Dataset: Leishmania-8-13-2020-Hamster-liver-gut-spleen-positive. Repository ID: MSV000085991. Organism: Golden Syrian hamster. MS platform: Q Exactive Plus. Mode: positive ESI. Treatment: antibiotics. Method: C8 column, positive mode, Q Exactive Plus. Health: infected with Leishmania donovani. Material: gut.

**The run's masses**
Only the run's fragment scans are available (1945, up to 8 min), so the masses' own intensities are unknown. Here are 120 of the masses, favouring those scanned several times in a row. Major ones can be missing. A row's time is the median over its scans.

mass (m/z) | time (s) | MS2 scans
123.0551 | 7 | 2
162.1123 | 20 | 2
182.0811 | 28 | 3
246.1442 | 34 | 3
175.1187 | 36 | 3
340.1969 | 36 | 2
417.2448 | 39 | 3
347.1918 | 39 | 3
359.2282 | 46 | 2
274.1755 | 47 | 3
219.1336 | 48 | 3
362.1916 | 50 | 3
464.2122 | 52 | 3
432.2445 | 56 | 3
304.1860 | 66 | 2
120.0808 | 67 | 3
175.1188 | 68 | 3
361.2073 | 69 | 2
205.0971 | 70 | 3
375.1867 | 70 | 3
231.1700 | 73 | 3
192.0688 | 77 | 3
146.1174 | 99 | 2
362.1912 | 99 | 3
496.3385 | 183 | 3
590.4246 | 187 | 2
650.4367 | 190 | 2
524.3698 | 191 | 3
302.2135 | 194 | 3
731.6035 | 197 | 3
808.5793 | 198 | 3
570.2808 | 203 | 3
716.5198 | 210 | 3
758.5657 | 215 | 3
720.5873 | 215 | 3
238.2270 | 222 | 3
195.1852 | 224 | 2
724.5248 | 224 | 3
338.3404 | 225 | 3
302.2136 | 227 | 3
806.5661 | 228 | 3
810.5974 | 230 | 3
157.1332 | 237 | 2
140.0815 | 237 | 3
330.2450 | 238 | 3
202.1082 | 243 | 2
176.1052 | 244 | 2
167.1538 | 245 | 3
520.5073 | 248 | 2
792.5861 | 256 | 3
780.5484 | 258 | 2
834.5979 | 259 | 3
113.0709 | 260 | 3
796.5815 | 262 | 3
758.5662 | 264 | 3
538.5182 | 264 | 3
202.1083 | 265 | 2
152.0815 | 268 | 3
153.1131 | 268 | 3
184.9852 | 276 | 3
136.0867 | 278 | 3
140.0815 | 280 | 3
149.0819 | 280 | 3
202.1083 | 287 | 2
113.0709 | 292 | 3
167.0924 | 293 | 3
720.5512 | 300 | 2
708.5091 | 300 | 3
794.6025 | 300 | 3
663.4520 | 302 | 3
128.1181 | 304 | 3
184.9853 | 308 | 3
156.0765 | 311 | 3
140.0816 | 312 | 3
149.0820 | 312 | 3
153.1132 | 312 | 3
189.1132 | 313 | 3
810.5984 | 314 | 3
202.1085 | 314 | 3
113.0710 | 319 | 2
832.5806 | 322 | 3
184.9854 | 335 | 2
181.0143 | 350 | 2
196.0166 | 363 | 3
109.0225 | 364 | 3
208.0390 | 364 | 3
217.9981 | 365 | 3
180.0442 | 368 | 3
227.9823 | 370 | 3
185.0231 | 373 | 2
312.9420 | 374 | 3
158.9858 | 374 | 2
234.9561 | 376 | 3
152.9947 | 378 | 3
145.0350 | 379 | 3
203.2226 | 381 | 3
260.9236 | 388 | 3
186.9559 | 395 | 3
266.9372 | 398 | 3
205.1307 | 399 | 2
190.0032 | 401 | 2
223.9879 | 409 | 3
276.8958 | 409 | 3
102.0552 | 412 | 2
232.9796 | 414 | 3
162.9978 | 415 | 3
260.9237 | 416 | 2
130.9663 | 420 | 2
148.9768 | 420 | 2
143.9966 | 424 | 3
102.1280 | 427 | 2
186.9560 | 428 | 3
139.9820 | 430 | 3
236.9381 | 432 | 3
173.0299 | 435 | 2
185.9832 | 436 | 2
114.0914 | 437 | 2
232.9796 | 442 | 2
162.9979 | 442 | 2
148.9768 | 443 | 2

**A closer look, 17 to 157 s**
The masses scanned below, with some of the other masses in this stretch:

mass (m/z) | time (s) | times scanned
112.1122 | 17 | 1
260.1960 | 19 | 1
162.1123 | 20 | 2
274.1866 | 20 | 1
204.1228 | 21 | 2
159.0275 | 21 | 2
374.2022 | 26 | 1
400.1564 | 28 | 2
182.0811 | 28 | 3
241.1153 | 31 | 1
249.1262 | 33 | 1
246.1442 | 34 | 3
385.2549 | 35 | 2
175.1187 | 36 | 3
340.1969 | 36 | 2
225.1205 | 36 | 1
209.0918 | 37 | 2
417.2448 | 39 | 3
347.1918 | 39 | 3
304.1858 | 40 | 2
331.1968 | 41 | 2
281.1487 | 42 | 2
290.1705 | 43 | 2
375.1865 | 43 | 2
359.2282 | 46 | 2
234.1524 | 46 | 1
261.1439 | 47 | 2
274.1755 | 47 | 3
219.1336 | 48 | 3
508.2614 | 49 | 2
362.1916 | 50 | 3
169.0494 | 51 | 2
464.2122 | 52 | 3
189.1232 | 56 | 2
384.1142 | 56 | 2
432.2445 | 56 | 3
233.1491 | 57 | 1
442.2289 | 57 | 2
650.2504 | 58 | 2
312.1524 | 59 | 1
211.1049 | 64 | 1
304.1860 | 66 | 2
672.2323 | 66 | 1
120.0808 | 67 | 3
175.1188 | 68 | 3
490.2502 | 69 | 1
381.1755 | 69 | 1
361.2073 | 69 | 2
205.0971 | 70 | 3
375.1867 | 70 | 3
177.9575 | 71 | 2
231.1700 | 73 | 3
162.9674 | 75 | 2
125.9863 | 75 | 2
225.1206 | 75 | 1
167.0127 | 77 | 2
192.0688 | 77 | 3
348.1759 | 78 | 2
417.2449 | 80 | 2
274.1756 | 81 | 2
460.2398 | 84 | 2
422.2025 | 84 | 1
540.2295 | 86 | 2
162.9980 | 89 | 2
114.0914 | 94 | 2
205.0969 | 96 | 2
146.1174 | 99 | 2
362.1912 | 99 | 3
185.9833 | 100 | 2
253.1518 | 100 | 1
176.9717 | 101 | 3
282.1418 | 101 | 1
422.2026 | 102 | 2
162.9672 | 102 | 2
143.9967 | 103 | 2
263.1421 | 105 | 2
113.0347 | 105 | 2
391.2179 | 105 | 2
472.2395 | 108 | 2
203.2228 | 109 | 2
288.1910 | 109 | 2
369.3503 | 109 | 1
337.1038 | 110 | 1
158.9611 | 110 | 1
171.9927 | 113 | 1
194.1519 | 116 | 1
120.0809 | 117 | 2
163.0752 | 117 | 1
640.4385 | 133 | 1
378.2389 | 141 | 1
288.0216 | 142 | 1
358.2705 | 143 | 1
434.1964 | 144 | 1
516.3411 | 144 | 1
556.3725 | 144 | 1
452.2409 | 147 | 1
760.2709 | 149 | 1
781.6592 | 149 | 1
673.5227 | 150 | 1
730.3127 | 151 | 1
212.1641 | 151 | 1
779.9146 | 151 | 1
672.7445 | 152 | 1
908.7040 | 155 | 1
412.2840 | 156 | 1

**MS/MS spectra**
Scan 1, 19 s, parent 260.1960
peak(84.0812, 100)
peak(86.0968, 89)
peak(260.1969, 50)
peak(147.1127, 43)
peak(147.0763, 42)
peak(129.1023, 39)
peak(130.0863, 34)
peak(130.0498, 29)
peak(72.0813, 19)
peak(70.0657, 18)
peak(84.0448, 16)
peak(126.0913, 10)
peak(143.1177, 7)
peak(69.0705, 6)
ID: Likely formula C12H25N3O3 ([M+H]+, ion C12H26N3O3+). Confidence 0.96. Likely class: Carboxylic acids and derivatives.
Fragment ions: 69.0705: C5H9+; 70.0657: C4H8N+; 72.0813: C4H10N+; 84.0448: C4H6NO+; 84.0812: C5H10N+; 86.0968: C5H12N+; 126.0913: C7H12NO+; 129.1023: C6H13N2O+; 130.0498: C5H8NO3+; 130.0863: C6H12NO2+; 143.1177: C7H15N2O+; 147.0763: C5H11N2O3+; 147.1127: C6H15N2O2+; 260.1969: C12H26N3O3+ precursor
Structure candidates for C12H25N3O3 [M+H]+, most likely first: 0.09 Lysyl-Isoleucine, CCC(C)C(NC(=O)C(N)CCCCN)C(=O)O; 0.05 isoleucyl-lysine, CCC(C)C(N)C(=O)NC(CCCCN)C(=O)O; 0.05 H-Lys-Leu-OH, CC(C)CC(NC(=O)C(N)CCCCN)C(=O)O; 0.03 6-amino-2-(2-aminohexanoylamino)hexanoic acid, CCCCC(N)C(=O)NC(CCCCN)C(=O)O; 0.78 none of these

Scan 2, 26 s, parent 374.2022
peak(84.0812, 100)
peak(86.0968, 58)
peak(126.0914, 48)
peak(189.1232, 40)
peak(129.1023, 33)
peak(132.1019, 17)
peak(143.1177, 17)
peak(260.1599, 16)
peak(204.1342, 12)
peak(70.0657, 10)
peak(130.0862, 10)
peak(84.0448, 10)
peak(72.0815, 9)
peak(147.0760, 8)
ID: Tentative composition C15H28N5O6+. Confidence 0.65.
Fragment ions: 70.0657: C4H8N+; 72.0815: C4H10N+; 84.0448: C4H6NO+; 84.0812: C5H10N+; 86.0968: C5H12N+; 126.0914: C7H12NO+; 129.1023: C6H13N2O+; 130.0862: C6H12NO2+; 132.1019: C6H14NO2+; 143.1177: C7H15N2O+; 147.0760: C5H11N2O3+; 189.1232: C8H17N2O3+; 204.1342: C8H18N3O3+; 260.1599: C11H22N3O4+

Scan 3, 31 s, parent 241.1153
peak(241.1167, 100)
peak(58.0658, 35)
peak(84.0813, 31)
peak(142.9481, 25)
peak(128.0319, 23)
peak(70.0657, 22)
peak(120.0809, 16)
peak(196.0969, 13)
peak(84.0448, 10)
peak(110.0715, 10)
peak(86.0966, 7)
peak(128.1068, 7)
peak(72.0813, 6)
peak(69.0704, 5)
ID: Likely formula C9H18N2O4 ([M+Na]+, ion C9H18N2NaO4+). Confidence 0.87. Likely class: Carboxylic acids and derivatives.
Fragment ions: 58.0658: C3H8N+; 69.0704: C5H9+; 70.0657: C4H8N+; 72.0813: C4H10N+; 84.0448: C4H6NO+; 84.0813: C5H10N+; 86.0966: C5H12N+; 120.0809: C8H10N+; 128.0319: C3H7NNaO3+; 128.1068: C7H14NO+; 241.1167: C9H18N2NaO4+ precursor

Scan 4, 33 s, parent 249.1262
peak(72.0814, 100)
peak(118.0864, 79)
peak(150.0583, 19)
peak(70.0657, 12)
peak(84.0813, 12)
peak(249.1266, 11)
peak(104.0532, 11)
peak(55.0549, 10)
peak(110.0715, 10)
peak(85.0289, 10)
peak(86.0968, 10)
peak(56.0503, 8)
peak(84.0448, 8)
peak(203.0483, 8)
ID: Likely CSCCC(NC(=O)C(N)C(C)C)C(=O)O or a close isomer (C10H20N2O3S, [M+H]+). Confidence 0.76. Likely class: Carboxylic acids and derivatives.
Fragment ions: 55.0549: C4H7+; 56.0503: C3H6N+; 70.0657: C4H8N+; 72.0814: C4H10N+; 84.0448: C4H6NO+; 84.0813: C5H10N+; 85.0289: C4H5O2+; 86.0968: C5H12N+; 104.0532: C4H10NS+; 118.0864: C5H12NO2+; 150.0583: C5H12NO2S+ (C5H9NO lost); 249.1266: C10H21N2O3S+ precursor

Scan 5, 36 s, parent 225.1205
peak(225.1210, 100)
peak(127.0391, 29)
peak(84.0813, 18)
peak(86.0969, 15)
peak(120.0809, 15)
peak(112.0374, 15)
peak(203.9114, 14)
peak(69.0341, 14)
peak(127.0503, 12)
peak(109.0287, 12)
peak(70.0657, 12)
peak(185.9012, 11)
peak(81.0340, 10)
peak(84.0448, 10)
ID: Tentative composition C9H18N2NaO3+. This ion alone may not settle the call. Confidence 0.81.
Fragment ions: 69.0341: C4H5O+; 70.0657: C4H8N+; 81.0340: C5H5O+; 84.0448: C4H6NO+; 84.0813: C5H10N+; 86.0969: C5H12N+; 109.0287: C6H5O2+; 112.0374: C3H7NNaO2+; 120.0809: C8H10N+; 127.0391: C6H7O3+; 127.0503: C5H7N2O2+; 225.1210: C9H18N2NaO3+ precursor

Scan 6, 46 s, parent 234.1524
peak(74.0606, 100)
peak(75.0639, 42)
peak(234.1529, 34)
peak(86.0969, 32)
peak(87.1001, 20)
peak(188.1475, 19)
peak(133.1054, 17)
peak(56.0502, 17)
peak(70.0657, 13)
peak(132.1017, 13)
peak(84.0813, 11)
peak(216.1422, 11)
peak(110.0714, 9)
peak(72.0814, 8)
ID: [M+H]+ of C10H20N2O4; a weak lead is Ile-Thr, CCC(C)C(N)C(=O)NC(C(=O)O)C(C)O or something close to it. Confidence 0.50. Likely class: Carboxylic acids and derivatives. The selected precursor is its M+1 isotope peak.

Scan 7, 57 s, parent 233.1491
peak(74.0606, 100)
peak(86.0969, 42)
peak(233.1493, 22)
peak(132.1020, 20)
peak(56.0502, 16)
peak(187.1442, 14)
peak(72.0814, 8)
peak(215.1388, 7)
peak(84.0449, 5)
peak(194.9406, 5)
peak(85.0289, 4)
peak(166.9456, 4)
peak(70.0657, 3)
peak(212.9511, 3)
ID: Likely formula C10H20N2O4 ([M+H]+, ion C10H21N2O4+). Confidence 0.98. Likely class: Carboxylic acids and derivatives.
Fragment ions: 56.0502: C3H6N+; 72.0814: C4H10N+; 74.0606: C3H8NO+; 84.0449: C4H6NO+; 85.0289: C4H5O2+; 86.0969: C5H12N+; 132.1020: C6H14NO2+; 187.1442: C9H19N2O2+ (CH2O2 lost); 215.1388: C10H19N2O3+ (H2O lost); 233.1493: C10H21N2O4+ precursor

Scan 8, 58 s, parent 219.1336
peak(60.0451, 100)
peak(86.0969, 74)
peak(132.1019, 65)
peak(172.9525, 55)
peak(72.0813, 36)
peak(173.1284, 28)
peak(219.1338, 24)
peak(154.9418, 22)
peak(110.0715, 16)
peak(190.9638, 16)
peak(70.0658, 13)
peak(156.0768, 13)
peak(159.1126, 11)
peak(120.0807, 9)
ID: Likely formula C9H18N2O4 ([M+H]+, ion C9H19N2O4+). Confidence 0.97. Likely class: Carboxylic acids and derivatives.
Fragment ions: 60.0451: C2H6NO+; 70.0658: C4H8N+; 72.0813: C4H10N+; 86.0969: C5H12N+; 120.0807: C8H10N+; 132.1019: C6H14NO2+ (C3H5NO2 lost); 159.1126: C7H15N2O2+ (C2H4O2 lost); 173.1284: C8H17N2O2+ (CH2O2 lost); 219.1338: C9H19N2O4+ precursor

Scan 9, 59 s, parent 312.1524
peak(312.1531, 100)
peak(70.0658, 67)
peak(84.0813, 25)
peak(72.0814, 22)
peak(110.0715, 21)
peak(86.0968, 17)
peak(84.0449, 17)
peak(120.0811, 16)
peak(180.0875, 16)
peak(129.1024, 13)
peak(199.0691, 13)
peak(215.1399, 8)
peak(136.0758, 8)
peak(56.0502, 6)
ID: Likely formula C12H23N3O5 ([M+Na]+, ion C12H23N3NaO5+). Confidence 0.90. Likely class: Polypeptides. This ion alone may not settle the call.
Fragment ions: 56.0502: C3H6N+; 70.0658: C4H8N+; 72.0814: C4H10N+; 84.0449: C4H6NO+; 84.0813: C5H10N+; 86.0968: C5H12N+; 110.0715: C5H8N3+; 120.0811: C8H10N+; 129.1024: C6H13N2O+; 136.0758: C8H10NO+; 180.0875: C6H14NO5+; 199.0691: C6H12N2NaO4+; 215.1399: C10H19N2O3+ (C2H4NNaO2 lost); 312.1531: C12H23N3NaO5+ precursor

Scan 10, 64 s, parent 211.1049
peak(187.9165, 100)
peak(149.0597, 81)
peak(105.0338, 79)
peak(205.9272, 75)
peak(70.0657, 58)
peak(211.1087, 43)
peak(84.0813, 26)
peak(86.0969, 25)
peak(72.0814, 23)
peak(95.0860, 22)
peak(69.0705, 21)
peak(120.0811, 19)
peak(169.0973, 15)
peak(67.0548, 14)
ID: Likely formula C8H16N2O3 ([M+Na]+, ion C8H16N2NaO3+). Confidence 0.75. Likely class: Carboxylic acids and derivatives. This ion alone may not settle the call.
Fragment ions: 67.0548: C5H7+; 69.0705: C5H9+; 70.0657: C4H8N+; 72.0814: C4H10N+; 84.0813: C5H10N+; 86.0969: C5H12N+; 95.0860: C7H11+; 105.0338: C7H5O+; 120.0811: C8H10N+; 169.0973: C8H13N2O2+

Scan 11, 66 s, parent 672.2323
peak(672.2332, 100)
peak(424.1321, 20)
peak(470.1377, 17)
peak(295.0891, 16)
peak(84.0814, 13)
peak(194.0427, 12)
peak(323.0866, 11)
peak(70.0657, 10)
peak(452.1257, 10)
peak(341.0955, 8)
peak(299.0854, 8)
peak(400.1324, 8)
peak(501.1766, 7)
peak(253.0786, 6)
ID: Likely formula C25H39N5O15 ([M+Na]+, ion C25H39N5NaO15+). This ion alone may not settle the call. Confidence 0.90.
Fragment ions: 70.0657: C4H8N+; 84.0814: C5H10N+; 194.0427: C7H9NNaO4+; 253.0786: C6H13N4O7+; 672.2332: C25H39N5NaO15+ precursor

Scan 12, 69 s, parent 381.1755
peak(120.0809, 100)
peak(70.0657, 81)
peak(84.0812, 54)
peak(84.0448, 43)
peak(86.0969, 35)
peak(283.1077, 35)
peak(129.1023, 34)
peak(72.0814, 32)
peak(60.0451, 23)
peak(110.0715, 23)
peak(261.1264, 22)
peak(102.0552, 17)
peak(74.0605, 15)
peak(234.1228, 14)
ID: Likely formula C17H24N4O6 ([M+H]+, ion C17H25N4O6+). Confidence 0.90.
Fragment ions: 60.0451: C2H6NO+; 70.0657: C4H8N+; 72.0814: C4H10N+; 74.0605: C3H8NO+; 84.0448: C4H6NO+; 84.0812: C5H10N+; 86.0969: C5H12N+; 102.0552: C4H8NO2+; 110.0715: C5H8N3+; 120.0809: C8H10N+; 129.1023: C6H13N2O+; 283.1077: C16H15N2O3+
Structure candidates for C17H24N4O6 [M+H]+, most likely first: 0.09 Gln-Phe-Ser, NC(=O)CCC(N)C(=O)NC(Cc1ccccc1)C(=O)NC(CO)C(=O)O; 0.04 CC(NC(=O)CN)C(=O)NC(Cc1ccccc1)C(=O)NC(CO)C(=O)O (in silico); 0.87 none of these

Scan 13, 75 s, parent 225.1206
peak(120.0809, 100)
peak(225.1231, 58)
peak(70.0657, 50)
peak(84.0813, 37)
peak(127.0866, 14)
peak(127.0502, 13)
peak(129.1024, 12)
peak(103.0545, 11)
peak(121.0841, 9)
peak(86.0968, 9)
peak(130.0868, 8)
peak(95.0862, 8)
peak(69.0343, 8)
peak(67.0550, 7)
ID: Likely formula C9H18N2O3 ([M+Na]+, ion C9H18N2NaO3+). Confidence 0.81.
Fragment ions: 67.0550: C5H7+; 69.0343: C4H5O+; 70.0657: C4H8N+; 84.0813: C5H10N+; 86.0968: C5H12N+; 95.0862: C7H11+; 103.0545: C8H7+; 120.0809: C8H10N+; 127.0502: C5H7N2O2+; 127.0866: C6H11N2O+ (C3H7NaO2 lost); 129.1024: C6H13N2O+ (C3H5NaO2 lost); 130.0868: C6H12NO2+ (C3H6NNaO lost); 225.1231: C9H18N2NaO3+ precursor

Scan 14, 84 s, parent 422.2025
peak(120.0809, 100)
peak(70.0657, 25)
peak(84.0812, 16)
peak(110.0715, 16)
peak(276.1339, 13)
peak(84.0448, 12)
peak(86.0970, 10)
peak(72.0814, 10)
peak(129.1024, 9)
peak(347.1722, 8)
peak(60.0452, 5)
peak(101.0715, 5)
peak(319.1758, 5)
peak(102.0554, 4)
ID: Tentative composition C17H29N5NaO6+. This ion alone may not settle the call. Confidence 0.53.
Fragment ions: 60.0452: C2H6NO+; 70.0657: C4H8N+; 72.0814: C4H10N+; 84.0448: C4H6NO+; 84.0812: C5H10N+; 86.0970: C5H12N+; 101.0715: C4H9N2O+; 102.0554: C4H8NO2+; 110.0715: C5H8N3+; 120.0809: C8H10N+; 129.1024: C6H13N2O+; 347.1722: C17H23N4O4+

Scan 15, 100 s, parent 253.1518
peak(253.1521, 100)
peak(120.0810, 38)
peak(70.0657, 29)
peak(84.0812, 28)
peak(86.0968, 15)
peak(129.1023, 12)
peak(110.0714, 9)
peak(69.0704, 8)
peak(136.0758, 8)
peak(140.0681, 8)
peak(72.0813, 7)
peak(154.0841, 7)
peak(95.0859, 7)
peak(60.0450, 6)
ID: Tentative composition C11H22N2NaO3+. Confidence 0.69. Likely class: Carboxylic acids and derivatives.
Fragment ions: 60.0450: C2H6NO+; 69.0704: C5H9+; 70.0657: C4H8N+; 72.0813: C4H10N+; 84.0812: C5H10N+; 86.0968: C5H12N+; 95.0859: C7H11+; 120.0810: C8H10N+; 129.1023: C6H13N2O+; 136.0758: C8H10NO+; 140.0681: C5H11NNaO2+; 154.0841: C6H13NNaO2+ (C5H9NO lost); 253.1521: C11H22N2NaO3+ precursor

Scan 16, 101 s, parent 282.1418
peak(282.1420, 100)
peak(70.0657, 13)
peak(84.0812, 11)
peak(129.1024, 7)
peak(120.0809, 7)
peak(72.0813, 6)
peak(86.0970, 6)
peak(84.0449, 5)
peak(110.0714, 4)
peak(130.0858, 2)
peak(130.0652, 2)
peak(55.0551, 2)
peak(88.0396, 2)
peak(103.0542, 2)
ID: Fragments with one fitting formula: 110.0714 C5H8N3+, 88.0396 C3H6NO2+, 86.0970 C5H12N+, 84.0812 C5H10N+, 84.0449 C4H6NO+, 72.0813 C4H10N+, 70.0657 C4H8N+, 55.0551 C4H7+. Formula: undetermined. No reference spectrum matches.

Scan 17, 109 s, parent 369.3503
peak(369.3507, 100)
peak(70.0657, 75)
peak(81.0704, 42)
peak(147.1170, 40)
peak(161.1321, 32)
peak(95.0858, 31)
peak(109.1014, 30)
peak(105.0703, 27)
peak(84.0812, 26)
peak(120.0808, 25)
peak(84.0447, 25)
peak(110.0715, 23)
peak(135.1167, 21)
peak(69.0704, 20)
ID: Fragments with one fitting formula: 161.1321 C12H17+, 147.1170 C11H15+, 135.1167 C10H15+, 120.0808 C8H10N+, 109.1014 C8H13+, 105.0703 C8H9+, 95.0858 C7H11+, 84.0812 C5H10N+, 84.0447 C4H6NO+, 81.0704 C6H9+, 70.0657 C4H8N+, 69.0704 C5H9+. Formula: undetermined. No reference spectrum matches.

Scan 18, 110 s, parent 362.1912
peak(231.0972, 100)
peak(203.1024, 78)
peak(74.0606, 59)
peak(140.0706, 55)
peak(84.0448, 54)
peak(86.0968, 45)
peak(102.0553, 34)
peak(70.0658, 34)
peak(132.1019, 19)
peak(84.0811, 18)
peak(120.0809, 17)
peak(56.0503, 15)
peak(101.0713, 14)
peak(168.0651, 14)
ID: Likely formula C15H27N3O7 ([M+H]+, ion C15H28N3O7+). Confidence 0.99. Likely class: Polypeptides.
Fragment ions: 56.0503: C3H6N+; 70.0658: C4H8N+; 74.0606: C3H8NO+; 84.0448: C4H6NO+; 84.0811: C5H10N+; 86.0968: C5H12N+; 101.0713: C4H9N2O+; 102.0553: C4H8NO2+; 120.0809: C8H10N+; 132.1019: C6H14NO2+; 140.0706: C7H10NO2+; 168.0651: C8H10NO3+; 203.1024: C8H15N2O4+; 231.0972: C9H15N2O5+
Structure candidates for C15H27N3O7 [M+H]+, most likely first: 0.25 Thr-Glu-Leu, CC(C)CC(NC(=O)C(CCC(=O)O)NC(=O)C(N)C(C)O)C(=O)O; 0.09 Thr-Glu-Ile, CCC(C)C(NC(=O)C(CCC(=O)O)NC(=O)C(N)C(C)O)C(=O)O; 0.66 none of these

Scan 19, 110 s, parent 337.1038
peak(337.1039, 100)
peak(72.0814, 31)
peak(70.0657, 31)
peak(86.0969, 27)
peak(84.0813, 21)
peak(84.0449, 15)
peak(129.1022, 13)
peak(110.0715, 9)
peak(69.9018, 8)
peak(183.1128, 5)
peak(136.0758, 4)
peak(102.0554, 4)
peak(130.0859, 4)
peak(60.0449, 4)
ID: Fragments with one fitting formula: 102.0554 C4H8NO2+, 86.0969 C5H12N+, 84.0813 C5H10N+, 84.0449 C4H6NO+, 72.0814 C4H10N+, 70.0657 C4H8N+, 60.0449 C2H6NO+. Formula: undetermined. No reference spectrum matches.

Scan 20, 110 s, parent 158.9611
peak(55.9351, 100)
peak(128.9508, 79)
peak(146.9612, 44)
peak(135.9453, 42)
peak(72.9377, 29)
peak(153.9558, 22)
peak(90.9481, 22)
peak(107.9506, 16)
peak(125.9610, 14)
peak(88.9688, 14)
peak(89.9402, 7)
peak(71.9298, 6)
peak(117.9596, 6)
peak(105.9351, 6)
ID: Reads as inorganic or metal-containing ion. Confidence 0.80.

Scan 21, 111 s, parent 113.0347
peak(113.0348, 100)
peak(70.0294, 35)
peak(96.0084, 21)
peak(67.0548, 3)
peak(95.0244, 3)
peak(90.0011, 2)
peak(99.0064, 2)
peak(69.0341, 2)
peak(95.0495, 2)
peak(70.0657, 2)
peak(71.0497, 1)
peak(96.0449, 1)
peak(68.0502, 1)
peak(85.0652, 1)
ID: Tentatively Uracil, O=c1cc[nH]c(=O)[nH]1 (C4H4N2O2, [M+H]+). Confidence 0.66. Likely class: Diazines.
Fragment ions: 70.0294: C3H4NO+ (HNCO lost); 95.0244: C4H3N2O+ (H2O lost); 96.0084: C4H2NO2+ (NH3 lost); 113.0348: C4H5N2O2+ precursor
Structure candidates for C4H4N2O2 [M+H]+, most likely first: 0.66 Uracil, O=c1cc[nH]c(=O)[nH]1; 0.34 none of these

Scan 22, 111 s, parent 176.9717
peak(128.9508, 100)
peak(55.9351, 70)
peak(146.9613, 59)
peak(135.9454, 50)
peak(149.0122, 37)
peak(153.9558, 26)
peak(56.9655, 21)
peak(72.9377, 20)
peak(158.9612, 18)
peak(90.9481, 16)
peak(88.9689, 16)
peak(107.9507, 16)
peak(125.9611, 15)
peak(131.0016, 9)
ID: Reads as inorganic or metal-containing ion. Confidence 0.80.

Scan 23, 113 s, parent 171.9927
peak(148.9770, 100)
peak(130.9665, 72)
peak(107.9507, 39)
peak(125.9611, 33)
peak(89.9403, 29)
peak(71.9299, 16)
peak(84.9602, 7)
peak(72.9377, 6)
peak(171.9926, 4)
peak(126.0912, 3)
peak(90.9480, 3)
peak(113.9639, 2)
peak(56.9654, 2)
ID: Reads as inorganic or metal-containing ion. Confidence 0.80.

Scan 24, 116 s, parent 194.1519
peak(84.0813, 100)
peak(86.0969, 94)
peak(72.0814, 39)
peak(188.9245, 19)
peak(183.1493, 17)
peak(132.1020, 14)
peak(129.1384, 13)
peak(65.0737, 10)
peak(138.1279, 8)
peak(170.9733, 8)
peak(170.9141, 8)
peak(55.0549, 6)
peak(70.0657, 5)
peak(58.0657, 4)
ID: Fragments with one fitting formula: 138.1279 C9H16N+, 129.1384 C7H17N2+, 86.0969 C5H12N+, 84.0813 C5H10N+, 72.0814 C4H10N+, 70.0657 C4H8N+, 55.0549 C4H7+. Formula: undetermined. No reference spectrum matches.

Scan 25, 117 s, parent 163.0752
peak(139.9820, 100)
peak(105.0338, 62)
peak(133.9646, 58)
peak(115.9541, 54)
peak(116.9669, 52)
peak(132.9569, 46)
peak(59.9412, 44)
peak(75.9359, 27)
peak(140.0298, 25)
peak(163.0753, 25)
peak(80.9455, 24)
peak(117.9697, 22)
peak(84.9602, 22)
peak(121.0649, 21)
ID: Composition C10H11O2+; not identified further. A better scan would help confirm this. Much of the strong signal is not assigned to this ion.

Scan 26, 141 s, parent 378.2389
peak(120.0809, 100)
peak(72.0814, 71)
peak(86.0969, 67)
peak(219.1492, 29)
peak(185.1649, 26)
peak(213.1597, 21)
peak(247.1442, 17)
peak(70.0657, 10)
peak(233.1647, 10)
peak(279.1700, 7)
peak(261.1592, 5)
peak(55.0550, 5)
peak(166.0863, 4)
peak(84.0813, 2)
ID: Likely formula C20H31N3O4 ([M+H]+, ion C20H32N3O4+). Confidence 0.97. Likely class: Polypeptides.
Fragment ions: 55.0550: C4H7+; 70.0657: C4H8N+; 72.0814: C4H10N+; 86.0969: C5H12N+; 120.0809: C8H10N+; 185.1649: C10H21N2O+; 213.1597: C11H21N2O2+; 219.1492: C13H19N2O+; 233.1647: C14H21N2O+; 247.1442: C14H19N2O2+; 261.1592: C15H21N2O2+; 279.1700: C15H23N2O3+ (C5H9NO lost)
Structure candidates for C20H31N3O4 [M+H]+, most likely first: 0.19 Val-Leu-Phe, CC(C)CC(NC(=O)C(N)C(C)C)C(=O)NC(Cc1ccccc1)C(=O)O; 0.08 Val-Ile-Phe, CCC(C)C(NC(=O)C(N)C(C)C)C(=O)NC(Cc1ccccc1)C(=O)O; 0.73 none of these

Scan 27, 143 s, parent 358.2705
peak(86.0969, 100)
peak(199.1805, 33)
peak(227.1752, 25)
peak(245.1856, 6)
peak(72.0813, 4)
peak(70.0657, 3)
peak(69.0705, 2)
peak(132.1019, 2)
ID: Likely formula C18H35N3O4 ([M+H]+, ion C18H36N3O4+). Confidence 0.99.
Fragment ions: 86.0969: C5H12N+; 199.1805: C11H23N2O+; 227.1752: C12H23N2O2+; 245.1856: C12H25N2O3+
Structure candidates for C18H35N3O4 [M+H]+, most likely first: 0.15 Leu-leu-leu, CC(C)CC(N)C(=O)NC(CC(C)C)C(=O)NC(CC(C)C)C(=O)O; 0.04 Ile-Ile-Ile, CCC(C)C(N)C(=O)NC(C(=O)NC(C(=O)O)C(C)CC)C(C)CC; 0.81 none of these

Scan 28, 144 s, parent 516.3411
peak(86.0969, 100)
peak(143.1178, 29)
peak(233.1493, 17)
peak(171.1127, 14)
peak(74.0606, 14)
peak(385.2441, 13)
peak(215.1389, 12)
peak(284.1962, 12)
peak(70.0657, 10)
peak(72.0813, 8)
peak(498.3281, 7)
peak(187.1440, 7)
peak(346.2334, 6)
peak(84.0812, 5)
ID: Ranked ion formulas (unconfirmed): C29H46N3O5+ 0.58. Top candidate: [M+H]+ of C29H45N3O5. Under C29H46N3O5+: assigned ions: 346.2334 C16H32N3O5+, 284.1962 C14H26N3O3+, 233.1493 C10H21N2O4+, 215.1389 C10H19N2O3+, 187.1440 C9H19N2O2+, 171.1127 C8H15N2O2+, 143.1178 C7H15N2O+, 86.0969 C5H12N+, 84.0812 C5H10N+, 74.0606 C3H8NO+, 72.0813 C4H10N+, 70.0657 C4H8N+. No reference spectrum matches.

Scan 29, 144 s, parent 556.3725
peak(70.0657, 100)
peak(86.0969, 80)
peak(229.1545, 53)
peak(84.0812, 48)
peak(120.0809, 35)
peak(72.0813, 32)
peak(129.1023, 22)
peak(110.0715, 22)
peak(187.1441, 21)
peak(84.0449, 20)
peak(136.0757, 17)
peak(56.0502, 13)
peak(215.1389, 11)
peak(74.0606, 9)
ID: Likely formula C27H49N5O7 ([M+H]+, ion C27H50N5O7+). Confidence 0.87.
Fragment ions: 56.0502: C3H6N+; 70.0657: C4H8N+; 72.0813: C4H10N+; 74.0606: C3H8NO+; 84.0449: C4H6NO+; 84.0812: C5H10N+; 86.0969: C5H12N+; 110.0715: C5H8N3+; 120.0809: C8H10N+; 129.1023: C6H13N2O+; 136.0757: C8H10NO+; 187.1441: C9H19N2O2+; 215.1389: C10H19N2O3+; 229.1545: C11H21N2O3+

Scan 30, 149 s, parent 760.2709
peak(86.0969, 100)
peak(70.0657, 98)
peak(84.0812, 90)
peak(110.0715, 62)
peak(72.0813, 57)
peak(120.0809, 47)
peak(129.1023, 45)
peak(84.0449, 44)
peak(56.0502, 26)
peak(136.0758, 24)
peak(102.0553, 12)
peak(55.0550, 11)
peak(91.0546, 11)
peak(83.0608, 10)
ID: Fragments with one fitting formula: 120.0809 C8H10N+, 102.0553 C4H8NO2+, 91.0546 C7H7+, 86.0969 C5H12N+, 84.0812 C5H10N+, 84.0449 C4H6NO+, 83.0608 C4H7N2+, 72.0813 C4H10N+, 70.0657 C4H8N+, 56.0502 C3H6N+, 55.0550 C4H7+. Formula: undetermined. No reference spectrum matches.

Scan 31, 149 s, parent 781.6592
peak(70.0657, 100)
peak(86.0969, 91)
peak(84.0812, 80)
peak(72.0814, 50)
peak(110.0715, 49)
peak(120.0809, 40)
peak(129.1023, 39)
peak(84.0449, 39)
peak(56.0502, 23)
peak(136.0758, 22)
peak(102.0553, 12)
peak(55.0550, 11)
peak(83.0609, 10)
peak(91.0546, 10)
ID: Fragments with one fitting formula: 120.0809 C8H10N+, 102.0553 C4H8NO2+, 91.0546 C7H7+, 86.0969 C5H12N+, 84.0812 C5H10N+, 84.0449 C4H6NO+, 83.0609 C4H7N2+, 72.0814 C4H10N+, 70.0657 C4H8N+, 56.0502 C3H6N+, 55.0550 C4H7+. Formula: undetermined. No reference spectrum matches.

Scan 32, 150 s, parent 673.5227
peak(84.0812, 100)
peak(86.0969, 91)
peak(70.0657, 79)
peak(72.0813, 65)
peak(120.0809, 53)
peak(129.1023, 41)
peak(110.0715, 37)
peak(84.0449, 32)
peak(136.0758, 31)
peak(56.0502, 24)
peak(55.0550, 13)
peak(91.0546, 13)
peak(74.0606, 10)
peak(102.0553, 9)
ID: Fragments with one fitting formula: 120.0809 C8H10N+, 102.0553 C4H8NO2+, 91.0546 C7H7+, 86.0969 C5H12N+, 84.0812 C5H10N+, 84.0449 C4H6NO+, 74.0606 C3H8NO+, 72.0813 C4H10N+, 70.0657 C4H8N+, 56.0502 C3H6N+, 55.0550 C4H7+. Formula: undetermined. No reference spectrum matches.

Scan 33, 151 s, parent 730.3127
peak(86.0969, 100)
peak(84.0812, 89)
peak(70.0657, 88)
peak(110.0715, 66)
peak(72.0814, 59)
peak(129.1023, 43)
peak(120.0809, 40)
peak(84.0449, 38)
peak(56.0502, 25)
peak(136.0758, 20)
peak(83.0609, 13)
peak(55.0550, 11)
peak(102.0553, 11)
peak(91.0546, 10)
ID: Fragments with one fitting formula: 120.0809 C8H10N+, 102.0553 C4H8NO2+, 91.0546 C7H7+, 86.0969 C5H12N+, 84.0812 C5H10N+, 84.0449 C4H6NO+, 83.0609 C4H7N2+, 72.0814 C4H10N+, 70.0657 C4H8N+, 56.0502 C3H6N+, 55.0550 C4H7+. Formula: undetermined. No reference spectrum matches.

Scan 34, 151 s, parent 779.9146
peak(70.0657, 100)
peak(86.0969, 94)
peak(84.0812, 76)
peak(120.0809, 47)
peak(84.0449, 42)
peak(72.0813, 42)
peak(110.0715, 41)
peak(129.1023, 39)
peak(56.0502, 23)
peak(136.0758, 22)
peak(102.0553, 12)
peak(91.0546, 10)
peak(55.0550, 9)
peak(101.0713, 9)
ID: Fragments with one fitting formula: 120.0809 C8H10N+, 102.0553 C4H8NO2+, 101.0713 C4H9N2O+, 91.0546 C7H7+, 86.0969 C5H12N+, 84.0812 C5H10N+, 84.0449 C4H6NO+, 72.0813 C4H10N+, 70.0657 C4H8N+, 56.0502 C3H6N+, 55.0550 C4H7+. Formula: undetermined. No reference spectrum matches.

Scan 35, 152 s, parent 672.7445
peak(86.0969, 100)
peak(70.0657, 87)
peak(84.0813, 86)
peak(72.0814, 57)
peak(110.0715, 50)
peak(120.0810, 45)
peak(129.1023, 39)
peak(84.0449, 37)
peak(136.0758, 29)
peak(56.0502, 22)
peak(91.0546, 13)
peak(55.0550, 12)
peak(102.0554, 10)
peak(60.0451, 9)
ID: Fragments with one fitting formula: 120.0810 C8H10N+, 102.0554 C4H8NO2+, 91.0546 C7H7+, 86.0969 C5H12N+, 84.0813 C5H10N+, 84.0449 C4H6NO+, 72.0814 C4H10N+, 70.0657 C4H8N+, 60.0451 C2H6NO+, 56.0502 C3H6N+, 55.0550 C4H7+. Formula: undetermined. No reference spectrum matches.

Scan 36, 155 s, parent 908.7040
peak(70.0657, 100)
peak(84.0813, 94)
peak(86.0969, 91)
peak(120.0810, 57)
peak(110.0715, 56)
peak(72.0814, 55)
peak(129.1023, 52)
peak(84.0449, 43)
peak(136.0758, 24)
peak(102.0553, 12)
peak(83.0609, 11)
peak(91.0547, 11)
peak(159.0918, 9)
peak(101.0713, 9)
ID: Fragments with one fitting formula: 159.0918 C10H11N2+, 120.0810 C8H10N+, 102.0553 C4H8NO2+, 101.0713 C4H9N2O+, 91.0547 C7H7+, 86.0969 C5H12N+, 84.0813 C5H10N+, 84.0449 C4H6NO+, 83.0609 C4H7N2+, 72.0814 C4H10N+, 70.0657 C4H8N+. Formula: undetermined. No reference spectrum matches.

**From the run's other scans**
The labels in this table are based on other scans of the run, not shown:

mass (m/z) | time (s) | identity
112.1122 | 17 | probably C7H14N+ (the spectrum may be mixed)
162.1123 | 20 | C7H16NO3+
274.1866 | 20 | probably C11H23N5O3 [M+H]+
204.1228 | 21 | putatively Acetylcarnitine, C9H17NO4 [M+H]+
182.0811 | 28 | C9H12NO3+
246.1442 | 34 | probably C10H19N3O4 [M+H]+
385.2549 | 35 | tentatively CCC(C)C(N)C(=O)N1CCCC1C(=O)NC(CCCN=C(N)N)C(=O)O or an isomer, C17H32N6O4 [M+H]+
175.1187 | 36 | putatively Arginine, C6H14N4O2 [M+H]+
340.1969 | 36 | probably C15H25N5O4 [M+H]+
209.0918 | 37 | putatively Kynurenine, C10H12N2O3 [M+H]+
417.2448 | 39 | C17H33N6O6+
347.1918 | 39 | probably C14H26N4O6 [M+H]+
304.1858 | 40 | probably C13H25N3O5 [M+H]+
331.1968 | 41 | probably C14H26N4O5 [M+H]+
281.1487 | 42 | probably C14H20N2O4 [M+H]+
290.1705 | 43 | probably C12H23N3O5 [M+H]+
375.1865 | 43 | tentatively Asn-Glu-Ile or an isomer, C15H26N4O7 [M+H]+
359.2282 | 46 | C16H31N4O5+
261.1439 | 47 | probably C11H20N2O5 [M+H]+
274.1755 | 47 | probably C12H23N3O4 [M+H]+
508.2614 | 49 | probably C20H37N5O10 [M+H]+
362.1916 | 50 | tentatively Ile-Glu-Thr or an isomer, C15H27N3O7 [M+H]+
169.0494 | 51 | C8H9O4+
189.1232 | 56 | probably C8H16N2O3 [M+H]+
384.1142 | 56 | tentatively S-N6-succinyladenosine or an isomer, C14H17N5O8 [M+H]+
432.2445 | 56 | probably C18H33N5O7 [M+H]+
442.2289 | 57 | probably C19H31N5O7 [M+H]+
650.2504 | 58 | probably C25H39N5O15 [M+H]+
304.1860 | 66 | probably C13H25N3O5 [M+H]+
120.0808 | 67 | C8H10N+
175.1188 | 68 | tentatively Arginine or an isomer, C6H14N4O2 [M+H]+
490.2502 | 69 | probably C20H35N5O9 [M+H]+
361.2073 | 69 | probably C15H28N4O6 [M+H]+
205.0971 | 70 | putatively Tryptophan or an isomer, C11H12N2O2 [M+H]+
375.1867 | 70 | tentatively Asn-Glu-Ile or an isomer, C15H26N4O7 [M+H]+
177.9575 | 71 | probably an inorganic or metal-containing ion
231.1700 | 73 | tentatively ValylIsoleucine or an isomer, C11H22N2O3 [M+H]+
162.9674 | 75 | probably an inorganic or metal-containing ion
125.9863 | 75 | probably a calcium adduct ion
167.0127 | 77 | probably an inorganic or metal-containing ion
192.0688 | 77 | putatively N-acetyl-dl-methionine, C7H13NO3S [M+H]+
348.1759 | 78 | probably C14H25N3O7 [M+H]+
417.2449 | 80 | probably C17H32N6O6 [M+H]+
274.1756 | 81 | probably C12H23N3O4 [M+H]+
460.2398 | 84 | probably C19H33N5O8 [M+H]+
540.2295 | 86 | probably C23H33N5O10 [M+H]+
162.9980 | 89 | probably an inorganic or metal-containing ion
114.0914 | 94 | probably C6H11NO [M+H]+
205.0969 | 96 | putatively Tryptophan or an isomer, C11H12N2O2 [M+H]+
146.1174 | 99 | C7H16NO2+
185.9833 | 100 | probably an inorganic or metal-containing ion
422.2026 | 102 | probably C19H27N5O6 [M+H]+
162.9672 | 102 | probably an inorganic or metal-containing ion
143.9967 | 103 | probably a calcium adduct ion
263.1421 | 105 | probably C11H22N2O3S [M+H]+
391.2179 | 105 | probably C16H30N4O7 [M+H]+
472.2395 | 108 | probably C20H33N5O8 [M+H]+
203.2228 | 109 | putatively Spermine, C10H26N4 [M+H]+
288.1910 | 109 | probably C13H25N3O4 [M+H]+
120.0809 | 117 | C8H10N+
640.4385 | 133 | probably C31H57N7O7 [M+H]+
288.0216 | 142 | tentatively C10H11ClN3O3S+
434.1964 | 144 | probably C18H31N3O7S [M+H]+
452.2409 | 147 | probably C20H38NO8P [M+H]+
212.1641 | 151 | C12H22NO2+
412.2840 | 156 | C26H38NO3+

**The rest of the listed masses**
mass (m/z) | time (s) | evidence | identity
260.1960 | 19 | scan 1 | probably C12H25N3O3 [M+H]+
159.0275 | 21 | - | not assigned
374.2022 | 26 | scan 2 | tentatively C15H28N5O6+
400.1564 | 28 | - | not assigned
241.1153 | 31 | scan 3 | probably C9H18N2O4 [M+Na]+
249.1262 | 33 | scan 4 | likely CSCCC(NC(=O)C(N)C(C)C)C(=O)O or an isomer, C10H20N2O3S [M+H]+
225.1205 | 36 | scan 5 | tentatively C9H18N2NaO3+
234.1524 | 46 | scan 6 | perhaps an isotope peak of C10H21N2O4+
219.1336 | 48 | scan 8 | probably C9H18N2O4 [M+H]+
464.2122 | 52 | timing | probably [M+Na]+ of the molecule that gives 442.2289 (C19H31N5O7)
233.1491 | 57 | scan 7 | probably C10H20N2O4 [M+H]+
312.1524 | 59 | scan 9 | probably C12H23N3O5 [M+Na]+
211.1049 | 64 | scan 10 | probably C8H16N2O3 [M+Na]+
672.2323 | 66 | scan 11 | probably C25H39N5O15 [M+Na]+
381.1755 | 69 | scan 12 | probably C17H24N4O6 [M+H]+
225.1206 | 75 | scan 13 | probably C9H18N2O3 [M+Na]+
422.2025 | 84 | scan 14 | tentatively C17H29N5NaO6+
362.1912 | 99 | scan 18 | probably C15H27N3O7 [M+H]+
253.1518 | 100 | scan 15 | tentatively C11H22N2NaO3+
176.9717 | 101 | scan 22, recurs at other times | probably an inorganic or metal-containing ion (perhaps background, or a peak's tail)
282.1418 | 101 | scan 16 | not assigned
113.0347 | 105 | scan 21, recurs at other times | tentatively Uracil, C4H4N2O2 [M+H]+ (perhaps background, or a peak's tail)
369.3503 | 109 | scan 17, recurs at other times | not assigned (perhaps background, or a peak's tail)
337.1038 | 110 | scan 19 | not assigned
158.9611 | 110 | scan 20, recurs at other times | probably an inorganic or metal-containing ion (perhaps background, or a peak's tail)
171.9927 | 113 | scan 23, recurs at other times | probably an inorganic or metal-containing ion (perhaps background, or a peak's tail)
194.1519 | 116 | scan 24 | not assigned
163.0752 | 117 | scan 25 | probably C10H11O2+ (the spectrum may be mixed)
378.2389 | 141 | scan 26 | probably C20H31N3O4 [M+H]+
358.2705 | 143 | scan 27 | probably C18H35N3O4 [M+H]+
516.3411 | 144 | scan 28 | not assigned
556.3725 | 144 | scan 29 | probably C27H49N5O7 [M+H]+
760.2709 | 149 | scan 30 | not assigned
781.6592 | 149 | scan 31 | not assigned
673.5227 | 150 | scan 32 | not assigned
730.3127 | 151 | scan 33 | not assigned
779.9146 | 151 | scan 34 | not assigned
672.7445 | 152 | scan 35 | not assigned
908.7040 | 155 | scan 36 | not assigned

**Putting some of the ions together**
- At 57 s, 2 masses probably come from one molecule, C19H31N5O7: 442.2289 [M+H]+ and 464.2122 [M+Na]+.